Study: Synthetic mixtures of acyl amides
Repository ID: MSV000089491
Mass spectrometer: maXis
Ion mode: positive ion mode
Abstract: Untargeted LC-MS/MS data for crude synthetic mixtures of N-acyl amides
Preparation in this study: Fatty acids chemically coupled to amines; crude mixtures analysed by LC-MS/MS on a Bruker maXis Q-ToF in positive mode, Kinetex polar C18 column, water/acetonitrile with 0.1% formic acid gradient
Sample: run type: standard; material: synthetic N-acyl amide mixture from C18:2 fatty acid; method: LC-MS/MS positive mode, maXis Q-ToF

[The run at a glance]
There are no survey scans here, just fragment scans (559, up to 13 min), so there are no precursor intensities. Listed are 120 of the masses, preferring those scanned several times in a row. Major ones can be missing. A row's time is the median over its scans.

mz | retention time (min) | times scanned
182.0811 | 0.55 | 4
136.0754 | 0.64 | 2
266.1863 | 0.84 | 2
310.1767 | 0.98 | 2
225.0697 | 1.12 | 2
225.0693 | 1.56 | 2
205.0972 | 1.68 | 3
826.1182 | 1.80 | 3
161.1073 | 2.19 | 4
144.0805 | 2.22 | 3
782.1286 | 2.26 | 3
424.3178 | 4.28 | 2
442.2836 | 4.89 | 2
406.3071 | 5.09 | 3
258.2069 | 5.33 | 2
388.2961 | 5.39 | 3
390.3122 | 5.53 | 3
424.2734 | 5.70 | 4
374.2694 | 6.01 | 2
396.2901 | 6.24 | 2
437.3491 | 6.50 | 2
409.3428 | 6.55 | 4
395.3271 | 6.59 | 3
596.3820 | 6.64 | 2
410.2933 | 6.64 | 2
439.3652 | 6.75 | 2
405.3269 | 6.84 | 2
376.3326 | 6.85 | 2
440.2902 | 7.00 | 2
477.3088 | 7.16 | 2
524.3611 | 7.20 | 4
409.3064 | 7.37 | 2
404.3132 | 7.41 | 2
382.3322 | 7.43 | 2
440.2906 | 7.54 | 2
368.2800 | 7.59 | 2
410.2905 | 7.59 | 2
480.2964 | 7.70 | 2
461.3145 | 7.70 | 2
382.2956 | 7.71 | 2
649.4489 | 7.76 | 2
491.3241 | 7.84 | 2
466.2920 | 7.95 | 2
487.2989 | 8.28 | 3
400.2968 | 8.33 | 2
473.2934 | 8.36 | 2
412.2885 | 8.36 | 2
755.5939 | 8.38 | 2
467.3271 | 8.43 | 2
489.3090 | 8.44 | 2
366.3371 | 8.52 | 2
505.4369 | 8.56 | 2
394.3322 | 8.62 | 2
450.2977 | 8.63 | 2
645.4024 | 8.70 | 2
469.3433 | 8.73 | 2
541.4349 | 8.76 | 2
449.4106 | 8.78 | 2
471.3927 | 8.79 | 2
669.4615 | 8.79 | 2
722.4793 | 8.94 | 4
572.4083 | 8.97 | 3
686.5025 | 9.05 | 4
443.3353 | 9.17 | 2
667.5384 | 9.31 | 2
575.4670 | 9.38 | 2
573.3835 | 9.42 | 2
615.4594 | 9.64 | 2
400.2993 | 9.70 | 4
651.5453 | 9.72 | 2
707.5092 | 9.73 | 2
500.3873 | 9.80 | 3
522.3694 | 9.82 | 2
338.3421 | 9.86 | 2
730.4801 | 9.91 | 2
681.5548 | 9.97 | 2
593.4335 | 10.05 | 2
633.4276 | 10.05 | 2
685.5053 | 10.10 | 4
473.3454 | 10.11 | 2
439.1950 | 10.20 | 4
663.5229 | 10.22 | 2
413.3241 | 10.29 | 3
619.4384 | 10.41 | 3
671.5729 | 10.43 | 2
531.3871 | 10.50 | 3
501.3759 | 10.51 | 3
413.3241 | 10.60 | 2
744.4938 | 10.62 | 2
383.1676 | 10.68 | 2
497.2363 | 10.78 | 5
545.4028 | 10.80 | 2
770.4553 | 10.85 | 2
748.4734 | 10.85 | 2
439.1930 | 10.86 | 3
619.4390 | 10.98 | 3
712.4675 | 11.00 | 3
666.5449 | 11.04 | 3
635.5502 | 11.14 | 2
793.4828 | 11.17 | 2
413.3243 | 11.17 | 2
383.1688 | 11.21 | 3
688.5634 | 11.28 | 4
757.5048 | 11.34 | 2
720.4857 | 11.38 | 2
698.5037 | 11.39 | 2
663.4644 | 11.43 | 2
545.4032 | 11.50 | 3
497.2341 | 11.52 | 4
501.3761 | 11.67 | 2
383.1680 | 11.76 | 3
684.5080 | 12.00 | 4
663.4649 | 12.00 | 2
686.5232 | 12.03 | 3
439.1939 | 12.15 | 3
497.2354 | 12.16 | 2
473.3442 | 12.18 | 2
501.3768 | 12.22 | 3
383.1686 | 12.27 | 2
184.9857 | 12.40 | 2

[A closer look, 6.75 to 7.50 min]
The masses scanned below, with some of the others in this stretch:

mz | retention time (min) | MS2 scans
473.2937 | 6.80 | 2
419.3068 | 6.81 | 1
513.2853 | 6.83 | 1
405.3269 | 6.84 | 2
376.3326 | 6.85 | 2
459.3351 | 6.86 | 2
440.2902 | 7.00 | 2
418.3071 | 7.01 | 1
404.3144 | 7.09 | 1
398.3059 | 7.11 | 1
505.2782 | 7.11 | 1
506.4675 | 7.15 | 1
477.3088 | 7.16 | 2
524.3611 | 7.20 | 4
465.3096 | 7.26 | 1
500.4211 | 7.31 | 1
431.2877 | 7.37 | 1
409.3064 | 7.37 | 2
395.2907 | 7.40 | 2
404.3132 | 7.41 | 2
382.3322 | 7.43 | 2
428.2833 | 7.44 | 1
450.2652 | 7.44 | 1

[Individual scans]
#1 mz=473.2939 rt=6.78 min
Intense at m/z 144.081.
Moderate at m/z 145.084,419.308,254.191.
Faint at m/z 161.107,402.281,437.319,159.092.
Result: Small ions: 144.081 C10H10N+. Tentative formulas, best first: C26H41N4O2S+, score 0.12.

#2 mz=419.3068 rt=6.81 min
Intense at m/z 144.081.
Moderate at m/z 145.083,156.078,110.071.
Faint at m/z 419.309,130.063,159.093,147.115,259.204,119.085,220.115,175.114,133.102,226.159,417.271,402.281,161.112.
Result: Small ions: 144.081 C10H10N+, 119.085 C9H11+. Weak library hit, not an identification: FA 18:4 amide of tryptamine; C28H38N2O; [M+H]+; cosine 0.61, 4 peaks.

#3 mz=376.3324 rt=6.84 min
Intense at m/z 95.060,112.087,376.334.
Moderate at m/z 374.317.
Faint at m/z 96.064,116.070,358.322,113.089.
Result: Ion C23H42N3O+, likely [M+H]+ of C23H41N3O; structure open. Estimated probability 0.97. Class: Fatty Acyls.
Assigned peaks:
- 376.334 C23H42N3O+ precursor
- 358.322 C23H40N3+ (H2O lost)
- 112.087 C5H10N3+
- 95.060 C5H7N2+

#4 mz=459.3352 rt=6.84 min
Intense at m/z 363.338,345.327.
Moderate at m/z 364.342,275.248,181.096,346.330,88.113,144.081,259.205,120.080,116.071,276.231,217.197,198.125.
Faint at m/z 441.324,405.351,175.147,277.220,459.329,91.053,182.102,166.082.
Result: Small ions: 144.081 C10H10N+, 120.080 C8H10N+, 116.071 C5H10NO2+, 88.113 C5H14N+. Tentative formulas, best first: C24H48N2O4P+, score 0.13.

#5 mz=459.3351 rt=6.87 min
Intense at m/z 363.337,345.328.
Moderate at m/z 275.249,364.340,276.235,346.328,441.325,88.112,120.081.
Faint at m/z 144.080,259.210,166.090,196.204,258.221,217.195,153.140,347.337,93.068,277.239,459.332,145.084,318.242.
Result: Small ions: 144.080 C10H10N+, 120.081 C8H10N+, 88.112 C5H14N+.

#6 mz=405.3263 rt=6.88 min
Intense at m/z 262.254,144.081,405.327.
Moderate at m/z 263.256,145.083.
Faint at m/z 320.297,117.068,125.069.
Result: Tentative composition C28H41N2+. Estimated probability 0.62.
Assigned peaks:
- 405.327 C28H41N2+ precursor
- 262.254 C18H32N+ (C10H9N lost)
- 144.081 C10H10N+

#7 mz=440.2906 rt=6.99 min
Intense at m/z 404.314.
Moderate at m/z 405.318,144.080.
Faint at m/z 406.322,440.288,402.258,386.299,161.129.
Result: Ion C23H44ClNNaO3+, likely [M+Na]+ of C23H44ClNO3; structure open. Estimated probability 0.76.
Assigned peaks:
- 440.288 C23H44ClNNaO3+ precursor
- 404.314 C23H43NNaO3+ (HCl lost)
Possible structures for C23H44ClNO3 [M+Na]+ (probability):
- 0.26 Columbamide H, CCCCCCCCC(Cl)CCCCC=CCCC(=O)N(C)C(CO)COC
- 0.04 methyl 3-chloro-2-hydroxyiminodocosanoate, CCCCCCCCCCCCCCCCCCCC(Cl)C(=NO)C(=O)OC
- 0.70 something else

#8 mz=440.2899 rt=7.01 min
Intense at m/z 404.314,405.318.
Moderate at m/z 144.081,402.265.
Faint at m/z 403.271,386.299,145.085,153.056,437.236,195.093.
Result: Ion C23H44ClNNaO3+, likely [M+Na]+ of C23H44ClNO3; structure open. Estimated probability 0.76.
Assigned peaks:
- 404.314 C23H43NNaO3+ (HCl lost)
Possible structures for C23H44ClNO3 [M+Na]+ (probability):
- 0.26 Columbamide H, CCCCCCCCC(Cl)CCCCC=CCCC(=O)N(C)C(CO)COC
- 0.04 methyl 3-chloro-2-hydroxyiminodocosanoate, CCCCCCCCCCCCCCCCCCCC(Cl)C(=NO)C(=O)OC
- 0.70 something else

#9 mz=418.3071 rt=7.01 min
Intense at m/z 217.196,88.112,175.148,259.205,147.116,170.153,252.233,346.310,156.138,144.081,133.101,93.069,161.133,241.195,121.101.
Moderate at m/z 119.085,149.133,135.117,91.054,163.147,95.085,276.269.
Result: Comes out with scan 7, and the two masses fit one molecule, C23H44ClNO3, as [M+Na]+ there and [M+H]+ here. The ion is then C23H45ClNO3+.
Assigned peaks:
- 346.310 C23H40NO+
- 252.233 C16H30NO+ (C7H15ClO2 lost)
- 217.196 C16H25+
- 175.148 C13H19+
- 170.153 C10H20NO+
- 163.147 C12H19+
- 161.133 C12H17+
- 156.138 C9H18NO+
- 149.133 C11H17+
- 135.117 C10H15+
- 133.101 C10H13+
- 121.101 C9H13+
- 119.085 C9H11+
- 95.085 C7H11+
- 93.069 C7H9+
- 91.054 C7H7+
- 88.112 C5H14N+

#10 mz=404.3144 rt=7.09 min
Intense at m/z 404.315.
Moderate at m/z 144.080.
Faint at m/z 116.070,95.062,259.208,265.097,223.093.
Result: Tentative composition C23H43NNaO3+. This ion alone may not settle the call.

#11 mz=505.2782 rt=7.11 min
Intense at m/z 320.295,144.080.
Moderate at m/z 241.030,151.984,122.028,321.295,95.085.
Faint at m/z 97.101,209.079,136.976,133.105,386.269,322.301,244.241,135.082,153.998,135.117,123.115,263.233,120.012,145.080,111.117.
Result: Ion C24H45N2O5S2+, likely [M+H]+ of C24H44N2O5S2; structure open. Estimated probability 0.83. Class: Carboxylic acids and derivatives. This scan alone may not settle the call.
Assigned peaks:
- 386.269 C24H36NO3+
- 320.295 C21H38NO+ (C3H7NO4S2 lost)
- 263.233 C13H31N2O3+
- 241.030 C6H13N2O4S2+
- 153.998 C3H8NO2S2+
- 151.984 C3H6NO2S2+
- 145.080 C6H13N2S+
- 144.080 C10H10N+
- 135.117 C10H15+
- 133.105 C7H17S+
- 122.028 C3H8NO2S+
- 120.012 C3H6NO2S+
- 111.117 C8H15+
- 97.101 C7H13+
- 95.085 C7H11+

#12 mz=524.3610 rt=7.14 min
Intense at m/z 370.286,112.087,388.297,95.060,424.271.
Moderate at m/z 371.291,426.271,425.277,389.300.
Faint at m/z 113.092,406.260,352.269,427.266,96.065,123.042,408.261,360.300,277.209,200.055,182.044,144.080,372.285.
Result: Small ions: 112.087 C5H10N3+, 95.060 C5H7N2+.

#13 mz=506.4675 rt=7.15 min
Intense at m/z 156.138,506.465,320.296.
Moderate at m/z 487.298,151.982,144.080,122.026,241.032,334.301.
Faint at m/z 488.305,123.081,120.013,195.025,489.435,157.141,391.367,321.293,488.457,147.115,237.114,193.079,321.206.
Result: Small ions: 156.138 C9H18NO+, 144.080 C10H10N+, 123.081 C8H11O+. Tentative formulas, best first: C31H60N3O2+, score 0.26.

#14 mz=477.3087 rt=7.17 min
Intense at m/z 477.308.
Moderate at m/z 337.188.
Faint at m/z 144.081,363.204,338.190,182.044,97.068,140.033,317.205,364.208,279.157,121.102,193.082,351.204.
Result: Tentative composition C28H42N2NaO3+. This ion alone may not settle the call. Estimated probability 0.64.
Assigned peaks:
- 477.308 C28H42N2NaO3+ precursor
- 363.204 C21H28N2NaO2+ (C7H14O lost)
- 351.204 C20H28N2NaO2+ (C8H14O lost)
- 337.188 C19H26N2NaO2+ (C9H16O lost)
- 193.082 C9H14NaO3+
- 144.081 C10H10N+
- 140.033 C6H6NO3+

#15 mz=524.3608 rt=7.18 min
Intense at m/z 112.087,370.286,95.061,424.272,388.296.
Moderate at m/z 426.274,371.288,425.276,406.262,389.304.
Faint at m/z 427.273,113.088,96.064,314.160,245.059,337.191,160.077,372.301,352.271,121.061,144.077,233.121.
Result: Small ions: 112.087 C5H10N3+, 95.061 C5H7N2+.

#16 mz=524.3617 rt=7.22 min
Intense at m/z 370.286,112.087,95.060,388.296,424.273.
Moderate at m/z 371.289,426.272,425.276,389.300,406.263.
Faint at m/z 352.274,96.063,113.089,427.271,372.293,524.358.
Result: Small ions: 112.087 C5H10N3+, 95.060 C5H7N2+.

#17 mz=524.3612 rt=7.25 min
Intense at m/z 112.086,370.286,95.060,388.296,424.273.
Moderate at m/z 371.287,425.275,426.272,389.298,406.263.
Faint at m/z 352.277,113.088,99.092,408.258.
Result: Small ions: 112.086 C5H10N3+, 95.060 C5H7N2+.

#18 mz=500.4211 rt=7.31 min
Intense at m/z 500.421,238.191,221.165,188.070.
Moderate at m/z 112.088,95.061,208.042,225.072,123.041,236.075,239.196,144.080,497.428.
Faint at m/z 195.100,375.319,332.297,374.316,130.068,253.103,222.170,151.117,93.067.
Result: Small ions: 144.080 C10H10N+, 95.061 C5H7N2+.

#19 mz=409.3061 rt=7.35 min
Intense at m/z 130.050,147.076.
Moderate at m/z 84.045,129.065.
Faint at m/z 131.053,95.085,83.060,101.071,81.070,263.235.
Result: A weak lead: FA 18:2 amide of glutamine, C23H40N2O4, [M+H]+. Estimated probability 0.54.
Assigned peaks:
- 147.076 C5H11N2O3+
- 130.050 C5H8NO3+
- 129.065 C5H9N2O2+
- 95.085 C7H11+
- 84.045 C4H6NO+

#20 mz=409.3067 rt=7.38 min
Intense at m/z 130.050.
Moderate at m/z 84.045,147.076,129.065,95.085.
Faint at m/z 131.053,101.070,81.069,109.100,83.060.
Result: A weak lead: FA 18:2 amide of glutamine, C23H40N2O4, [M+H]+. Estimated probability 0.54.
Assigned peaks:
- 147.076 C5H11N2O3+
- 130.050 C5H8NO3+
- 129.065 C5H9N2O2+
- 109.100 C8H13+
- 101.070 C4H9N2O+
- 95.085 C7H11+
- 84.045 C4H6NO+
- 81.069 C6H9+

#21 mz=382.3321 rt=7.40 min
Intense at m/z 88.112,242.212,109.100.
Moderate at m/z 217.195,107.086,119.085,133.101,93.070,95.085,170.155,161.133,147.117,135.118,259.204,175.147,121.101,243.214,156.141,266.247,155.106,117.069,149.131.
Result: Ion C23H44NO3+, likely [M+H]+ of C23H43NO3; structure open. Estimated probability 0.81.
Assigned peaks:
- 266.247 C17H32NO+ (C6H12O2 lost)
- 242.212 C14H28NO2+ (C9H16O lost)
- 175.147 C13H19+
- 161.133 C12H17+
- 155.106 C9H15O2+
- 147.117 C11H15+
- 133.101 C10H13+
- 121.101 C9H13+
- 119.085 C9H11+
- 109.100 C8H13+
- 107.086 C8H11+
- 95.085 C7H11+
- 93.070 C7H9+
- 88.112 C5H14N+

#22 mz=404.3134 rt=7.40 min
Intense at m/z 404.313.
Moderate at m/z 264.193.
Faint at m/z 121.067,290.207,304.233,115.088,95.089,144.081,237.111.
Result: Appears at about the same time as scan 21, and together they fit one molecule, C23H43NO3, as [M+H]+ there and [M+Na]+ here. So this ion is probably C23H43NNaO3+.
Assigned peaks:
- 404.313 C23H43NNaO3+ precursor
- 290.207 C16H29NNaO2+ (C7H14O lost)
- 264.193 C14H27NNaO2+ (C9H16O lost)
- 144.081 C10H10N+

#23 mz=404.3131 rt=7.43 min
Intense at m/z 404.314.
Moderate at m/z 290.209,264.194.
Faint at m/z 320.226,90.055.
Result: Comes out with scan 21, and together they fit one molecule, C23H43NO3, as [M+H]+ there and [M+Na]+ here. That would make the ion C23H43NNaO3+.
Assigned peaks:
- 404.314 C23H43NNaO3+ precursor
- 290.209 C16H29NNaO2+ (C7H14O lost)
- 264.194 C16H26NO2+
- 90.055 C3H8NO2+

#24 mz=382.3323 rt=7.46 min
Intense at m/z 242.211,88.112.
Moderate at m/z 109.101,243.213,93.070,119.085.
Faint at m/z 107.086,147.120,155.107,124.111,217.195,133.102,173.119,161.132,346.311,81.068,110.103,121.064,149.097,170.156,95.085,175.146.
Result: Ion C23H44NO3+, likely [M+H]+ of C23H43NO3; structure open. Estimated probability 0.82.
Assigned peaks:
- 346.311 C23H40NO+ (2 H2O lost)
- 242.211 C14H28NO2+ (C9H16O lost)
- 161.132 C12H17+
- 155.107 C9H15O2+
- 149.097 C10H13O+
- 124.111 C8H14N+
- 119.085 C9H11+
- 109.101 C8H13+
- 107.086 C8H11+
- 93.070 C7H9+
- 88.112 C5H14N+

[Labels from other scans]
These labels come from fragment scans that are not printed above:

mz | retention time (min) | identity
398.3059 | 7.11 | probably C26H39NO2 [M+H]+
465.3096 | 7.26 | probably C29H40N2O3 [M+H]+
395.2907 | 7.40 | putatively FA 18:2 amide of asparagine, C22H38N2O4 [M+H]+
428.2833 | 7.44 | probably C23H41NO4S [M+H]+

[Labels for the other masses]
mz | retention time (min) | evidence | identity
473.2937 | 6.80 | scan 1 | unlabelled
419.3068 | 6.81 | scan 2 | unlabelled
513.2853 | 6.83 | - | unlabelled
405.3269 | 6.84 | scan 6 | tentatively C28H41N2+
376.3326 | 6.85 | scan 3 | probably C23H41N3O [M+H]+
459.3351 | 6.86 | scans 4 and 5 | unlabelled
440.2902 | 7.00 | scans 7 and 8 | probably C23H44ClNO3 [M+Na]+
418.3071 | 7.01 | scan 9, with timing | probably [M+H]+ of the molecule that gives 440.2902 (C23H44ClNO3)
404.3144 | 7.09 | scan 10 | tentatively C23H43NNaO3+
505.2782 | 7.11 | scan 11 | probably C24H44N2O5S2 [M+H]+
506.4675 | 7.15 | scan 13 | unlabelled
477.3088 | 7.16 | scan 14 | tentatively C28H42N2NaO3+
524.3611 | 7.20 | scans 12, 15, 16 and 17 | unlabelled
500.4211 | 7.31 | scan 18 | unlabelled
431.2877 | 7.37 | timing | probably [M+Na]+ of the molecule that gives 409.3064 (tentatively FA 18:2 amide of glutamine)
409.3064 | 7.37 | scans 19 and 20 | tentatively FA 18:2 amide of glutamine, C23H40N2O4 [M+H]+
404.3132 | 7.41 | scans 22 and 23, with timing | probably [M+Na]+ of the molecule that gives 382.3322 (C23H43NO3)
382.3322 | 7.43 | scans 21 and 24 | probably C23H43NO3 [M+H]+
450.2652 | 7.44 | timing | probably [M+Na]+ of the molecule that gives 428.2833 (C23H41NO4S)

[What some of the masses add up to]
- At 7.00 min, 2 masses probably come from one molecule, C23H44ClNO3: 440.2902 [M+Na]+ and 418.3071 [M+H]+.
- At 7.37 min, 2 masses probably come from one molecule, tentatively FA 18:2 amide of glutamine (C23H40N2O4): 409.3064 [M+H]+ and 431.2877 [M+Na]+.
- At 7.43 min, 2 masses probably come from one molecule, C23H43NO3: 382.3322 [M+H]+ and 404.3132 [M+Na]+.
- At 7.44 min, 2 masses probably come from one molecule, C23H41NO4S: 428.2833 [M+H]+ and 450.2652 [M+Na]+.